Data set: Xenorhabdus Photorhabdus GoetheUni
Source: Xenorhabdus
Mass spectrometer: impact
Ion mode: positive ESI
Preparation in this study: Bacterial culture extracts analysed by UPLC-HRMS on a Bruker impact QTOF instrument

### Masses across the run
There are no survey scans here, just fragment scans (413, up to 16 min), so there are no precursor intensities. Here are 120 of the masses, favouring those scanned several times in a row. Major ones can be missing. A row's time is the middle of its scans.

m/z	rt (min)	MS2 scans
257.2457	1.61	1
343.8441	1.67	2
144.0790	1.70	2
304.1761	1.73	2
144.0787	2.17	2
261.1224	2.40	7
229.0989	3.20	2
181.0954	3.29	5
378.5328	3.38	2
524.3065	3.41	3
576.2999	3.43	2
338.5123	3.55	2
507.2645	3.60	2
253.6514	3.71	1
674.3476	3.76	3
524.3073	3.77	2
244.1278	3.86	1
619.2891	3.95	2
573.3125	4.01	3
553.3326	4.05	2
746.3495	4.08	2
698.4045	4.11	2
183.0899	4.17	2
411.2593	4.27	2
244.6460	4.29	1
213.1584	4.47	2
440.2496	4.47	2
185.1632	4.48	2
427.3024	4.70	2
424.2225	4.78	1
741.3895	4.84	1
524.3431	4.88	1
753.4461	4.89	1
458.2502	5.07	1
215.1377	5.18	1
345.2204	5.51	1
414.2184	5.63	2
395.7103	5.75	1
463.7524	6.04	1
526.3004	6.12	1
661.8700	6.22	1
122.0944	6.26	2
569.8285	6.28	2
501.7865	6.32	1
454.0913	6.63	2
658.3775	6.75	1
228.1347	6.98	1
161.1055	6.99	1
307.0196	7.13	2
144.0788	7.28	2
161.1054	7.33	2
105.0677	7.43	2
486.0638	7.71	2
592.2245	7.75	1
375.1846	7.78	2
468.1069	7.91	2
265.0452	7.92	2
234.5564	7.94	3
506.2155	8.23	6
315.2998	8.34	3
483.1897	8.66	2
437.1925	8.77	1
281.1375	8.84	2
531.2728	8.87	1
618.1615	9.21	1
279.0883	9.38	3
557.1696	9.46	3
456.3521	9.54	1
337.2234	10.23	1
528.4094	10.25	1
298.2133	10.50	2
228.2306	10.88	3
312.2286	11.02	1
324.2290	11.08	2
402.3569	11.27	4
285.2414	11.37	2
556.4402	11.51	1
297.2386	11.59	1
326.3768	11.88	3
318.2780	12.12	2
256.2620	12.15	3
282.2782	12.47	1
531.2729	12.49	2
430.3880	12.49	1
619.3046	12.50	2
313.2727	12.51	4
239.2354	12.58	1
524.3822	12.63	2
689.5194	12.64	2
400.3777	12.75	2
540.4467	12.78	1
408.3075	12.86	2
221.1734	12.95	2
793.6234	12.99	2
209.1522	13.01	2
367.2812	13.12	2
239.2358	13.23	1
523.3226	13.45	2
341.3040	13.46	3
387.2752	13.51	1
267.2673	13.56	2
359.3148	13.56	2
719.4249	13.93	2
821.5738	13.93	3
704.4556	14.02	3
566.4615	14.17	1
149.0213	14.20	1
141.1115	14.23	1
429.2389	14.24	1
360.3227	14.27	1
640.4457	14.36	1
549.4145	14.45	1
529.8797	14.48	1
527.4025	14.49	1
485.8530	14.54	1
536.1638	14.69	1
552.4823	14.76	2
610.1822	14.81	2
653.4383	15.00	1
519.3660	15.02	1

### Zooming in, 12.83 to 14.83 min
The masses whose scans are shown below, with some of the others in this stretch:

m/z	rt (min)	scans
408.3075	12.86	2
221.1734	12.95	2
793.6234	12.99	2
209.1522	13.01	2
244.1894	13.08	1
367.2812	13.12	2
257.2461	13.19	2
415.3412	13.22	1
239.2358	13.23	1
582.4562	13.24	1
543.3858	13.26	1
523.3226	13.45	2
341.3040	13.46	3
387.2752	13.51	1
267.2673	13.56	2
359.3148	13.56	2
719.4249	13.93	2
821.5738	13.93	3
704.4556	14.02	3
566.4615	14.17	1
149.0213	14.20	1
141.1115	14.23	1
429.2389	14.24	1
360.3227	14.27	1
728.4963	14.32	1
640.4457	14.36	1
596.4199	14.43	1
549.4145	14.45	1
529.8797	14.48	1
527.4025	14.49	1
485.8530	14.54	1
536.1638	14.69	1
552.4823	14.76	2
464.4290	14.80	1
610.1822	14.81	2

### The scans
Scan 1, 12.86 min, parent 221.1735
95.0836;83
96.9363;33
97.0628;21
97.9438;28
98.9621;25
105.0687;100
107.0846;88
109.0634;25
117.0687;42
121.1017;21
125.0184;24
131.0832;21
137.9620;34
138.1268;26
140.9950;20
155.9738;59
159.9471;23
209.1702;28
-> Fragments with one fitting formula: 138.1268 C9H16N+.

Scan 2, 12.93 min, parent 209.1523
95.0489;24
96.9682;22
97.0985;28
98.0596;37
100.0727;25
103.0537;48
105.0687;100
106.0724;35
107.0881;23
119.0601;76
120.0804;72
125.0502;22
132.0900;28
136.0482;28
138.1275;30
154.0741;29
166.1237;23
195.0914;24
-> Fragments with one fitting formula: 138.1275 C9H16N+, 97.0985 C7H13+.

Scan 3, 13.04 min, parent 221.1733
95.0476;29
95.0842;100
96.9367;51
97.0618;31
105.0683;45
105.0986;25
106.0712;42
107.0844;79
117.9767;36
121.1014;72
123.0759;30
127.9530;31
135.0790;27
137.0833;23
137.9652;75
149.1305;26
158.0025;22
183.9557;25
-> Unassigned.

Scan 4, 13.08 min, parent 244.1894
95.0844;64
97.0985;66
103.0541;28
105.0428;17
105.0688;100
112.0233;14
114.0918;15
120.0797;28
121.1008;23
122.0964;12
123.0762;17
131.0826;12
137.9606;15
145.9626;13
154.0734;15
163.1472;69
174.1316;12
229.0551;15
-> Best ion formula, uncertain: C13H26NO3+. A better scan would help confirm this. Confidence 0.84.
Peaks:
95.0844 C7H11+
97.0985 C7H13+
103.0541 C8H7+
105.0688 C8H9+
121.1008 C9H13+
131.0826 C10H11+
163.1472 C12H19+

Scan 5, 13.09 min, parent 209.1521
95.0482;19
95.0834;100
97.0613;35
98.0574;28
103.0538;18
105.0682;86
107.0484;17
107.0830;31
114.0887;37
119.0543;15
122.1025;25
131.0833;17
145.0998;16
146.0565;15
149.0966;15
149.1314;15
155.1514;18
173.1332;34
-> Best ion formula, uncertain: C13H21O2+.

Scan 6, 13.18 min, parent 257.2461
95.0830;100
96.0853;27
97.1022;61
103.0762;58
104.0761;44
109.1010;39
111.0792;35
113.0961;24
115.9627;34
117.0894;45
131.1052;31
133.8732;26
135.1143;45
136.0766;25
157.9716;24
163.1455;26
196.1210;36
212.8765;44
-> Best ion formula, uncertain: C16H33O2+. Much of the strong signal is not assigned to this ion.

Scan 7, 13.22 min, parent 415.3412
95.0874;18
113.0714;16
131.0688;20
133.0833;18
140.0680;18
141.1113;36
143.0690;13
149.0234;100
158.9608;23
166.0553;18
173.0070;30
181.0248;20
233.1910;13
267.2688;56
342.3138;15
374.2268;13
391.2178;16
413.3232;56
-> Best ion formula, uncertain: C24H47O5+. A better scan would help confirm this. Much of the strong signal is not assigned to this ion.

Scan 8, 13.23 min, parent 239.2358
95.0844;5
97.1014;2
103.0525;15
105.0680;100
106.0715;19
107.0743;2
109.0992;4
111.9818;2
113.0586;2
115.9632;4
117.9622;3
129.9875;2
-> Best ion formula, uncertain: C16H31O+. This ion alone may not settle the call. Much of the strong signal is not assigned to this ion.

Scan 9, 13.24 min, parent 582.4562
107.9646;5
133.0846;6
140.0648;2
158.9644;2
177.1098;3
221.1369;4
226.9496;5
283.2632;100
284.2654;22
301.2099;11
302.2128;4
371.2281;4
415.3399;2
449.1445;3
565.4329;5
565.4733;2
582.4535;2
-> [M+NH4]+ of C30H60O9; probably CCCCCCCCCCCCCCCC(=O)OCCOCCOCCOCCOCCOCCOCCO or a near isomer. Confidence 0.71. Class: Fatty Acyls.
Peaks:
133.0846 C6H13O3+
283.2632 C18H35O2+
301.2099 C20H29O2+
371.2281 C16H35O9+
582.4535 precursor

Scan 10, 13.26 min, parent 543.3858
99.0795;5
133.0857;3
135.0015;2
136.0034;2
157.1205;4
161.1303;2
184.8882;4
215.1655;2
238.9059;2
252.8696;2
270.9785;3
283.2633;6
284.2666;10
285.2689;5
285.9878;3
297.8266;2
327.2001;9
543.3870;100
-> The ion is C28H56NaO8+. This ion alone may not settle the call.

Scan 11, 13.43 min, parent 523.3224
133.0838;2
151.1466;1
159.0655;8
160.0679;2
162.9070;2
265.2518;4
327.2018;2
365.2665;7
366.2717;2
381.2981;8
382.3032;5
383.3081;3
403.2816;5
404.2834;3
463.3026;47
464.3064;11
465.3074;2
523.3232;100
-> [M+Na]+ of C27H48O8; a weak lead is 2,3-diacetyloxypropyl 12-acetyloxyoctadecanoate, CCCCCCC(CCCCCCCCCCC(=O)OCC(COC(C)=O)OC(C)=O)OC(C)=O or something close to it. Confidence 0.51.
Ranked candidates for C27H48O8 [M+Na]+:
2,3-diacetyloxypropyl 12-acetyloxyoctadecanoate, CCCCCCC(CCCCCCCCCCC(=O)OCC(COC(C)=O)OC(C)=O)OC(C)=O: 0.37
1,3-diacetyloxypropan-2-yl 12-acetyloxyoctadecanoate, CCCCCCC(CCCCCCCCCCC(=O)OC(COC(C)=O)COC(C)=O)OC(C)=O: 0.07
CCCCCCCC(CCCCCCCCCC(=O)OCC(COC(C)=O)OC(C)=O)OC(C)=O: 0.06
2,3-diacetyloxypropyl 3-acetyloxyoctadecanoate, CCCCCCCCCCCCCCCC(CC(=O)OCC(COC(C)=O)OC(C)=O)OC(C)=O: 0.03
not listed: 0.47
Peaks:
159.0655 C7H11O4+
265.2518 C18H33O+
523.3232 precursor

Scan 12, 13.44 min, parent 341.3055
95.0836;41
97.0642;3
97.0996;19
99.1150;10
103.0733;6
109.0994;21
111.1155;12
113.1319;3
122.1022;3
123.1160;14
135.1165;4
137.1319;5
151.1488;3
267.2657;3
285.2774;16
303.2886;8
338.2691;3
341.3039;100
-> Best ion formula, uncertain: C21H41O3+. Confidence 0.79.
Peaks:
95.0836 C7H11+
97.0642 C6H9O+
97.0996 C7H13+
99.1150 C7H15+
103.0733 C5H11O2+
109.0994 C8H13+
111.1155 C8H15+
113.1319 C8H17+
123.1160 C9H15+
135.1165 C10H15+
137.1319 C10H17+
267.2657 C18H35O+
285.2774 C18H37O2+
303.2886 C18H39O3+
341.3039 precursor

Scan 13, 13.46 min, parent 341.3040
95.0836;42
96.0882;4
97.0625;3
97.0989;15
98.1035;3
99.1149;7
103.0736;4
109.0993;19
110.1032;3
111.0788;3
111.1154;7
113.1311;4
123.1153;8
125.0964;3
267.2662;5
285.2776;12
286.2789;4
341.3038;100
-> Likely the lipid MG 18:0 (C21H42O4, [M+H-H2O]+). Confidence 0.81.
Peaks:
95.0836 C7H11+
97.0625 C6H9O+
97.0989 C7H13+
99.1149 C7H15+
103.0736 C5H11O2+
109.0993 C8H13+
111.0788 C7H11O+
111.1154 C8H15+
113.1311 C8H17+
123.1153 C9H15+
125.0964 C8H13O+
267.2662 C18H35O+
285.2776 C18H37O2+
341.3038 precursor

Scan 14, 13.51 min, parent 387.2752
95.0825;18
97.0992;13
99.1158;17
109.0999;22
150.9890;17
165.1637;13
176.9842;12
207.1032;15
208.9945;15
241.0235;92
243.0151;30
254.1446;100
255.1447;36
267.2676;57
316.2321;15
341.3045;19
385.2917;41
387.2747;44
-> Fragments with one fitting formula: 165.1637 C12H21+, 99.1158 C7H15+, 97.0992 C7H13+.

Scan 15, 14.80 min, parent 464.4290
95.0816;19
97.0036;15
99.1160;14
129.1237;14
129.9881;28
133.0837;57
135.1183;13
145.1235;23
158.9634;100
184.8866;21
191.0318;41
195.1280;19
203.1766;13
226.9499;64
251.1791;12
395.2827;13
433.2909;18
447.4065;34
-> Fragments with one fitting formula: 99.1160 C7H15+.

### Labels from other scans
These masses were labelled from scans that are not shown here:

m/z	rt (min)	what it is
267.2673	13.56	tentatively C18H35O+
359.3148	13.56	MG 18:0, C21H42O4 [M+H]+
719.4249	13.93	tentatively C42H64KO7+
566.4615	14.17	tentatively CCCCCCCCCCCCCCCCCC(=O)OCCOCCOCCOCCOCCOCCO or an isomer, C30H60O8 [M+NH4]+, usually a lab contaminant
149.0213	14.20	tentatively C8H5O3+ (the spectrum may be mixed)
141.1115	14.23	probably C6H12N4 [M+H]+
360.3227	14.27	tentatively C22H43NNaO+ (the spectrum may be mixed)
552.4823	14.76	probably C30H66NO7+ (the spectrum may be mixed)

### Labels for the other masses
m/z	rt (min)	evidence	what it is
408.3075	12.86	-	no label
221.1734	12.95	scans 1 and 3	no label
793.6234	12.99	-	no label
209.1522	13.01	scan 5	tentatively C13H21O2+
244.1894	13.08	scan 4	tentatively C13H26NO3+
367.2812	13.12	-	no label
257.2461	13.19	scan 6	tentatively C16H33O2+ (the spectrum may be mixed)
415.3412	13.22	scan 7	tentatively C24H47O5+ (the spectrum may be mixed)
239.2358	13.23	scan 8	tentatively C16H31O+ (the spectrum may be mixed)
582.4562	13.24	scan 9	likely CCCCCCCCCCCCCCCC(=O)OCCOCCOCCOCCOCCOCCOCCO or an isomer, C30H60O9 [M+NH4]+, usually a lab contaminant
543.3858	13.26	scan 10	probably C28H56NaO8+
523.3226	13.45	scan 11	tentatively 2,3-diacetyloxypropyl 12-acetyloxyoctadecanoate or an isomer, C27H48O8 [M+Na]+
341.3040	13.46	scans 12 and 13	likely MG 18:0, C21H42O4 [M+H-H2O]+
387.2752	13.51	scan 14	no label
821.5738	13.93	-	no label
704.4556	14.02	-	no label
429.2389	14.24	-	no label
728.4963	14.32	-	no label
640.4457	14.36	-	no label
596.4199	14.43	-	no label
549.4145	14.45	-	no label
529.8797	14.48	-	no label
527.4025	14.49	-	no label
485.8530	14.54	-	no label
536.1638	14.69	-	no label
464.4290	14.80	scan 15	no label
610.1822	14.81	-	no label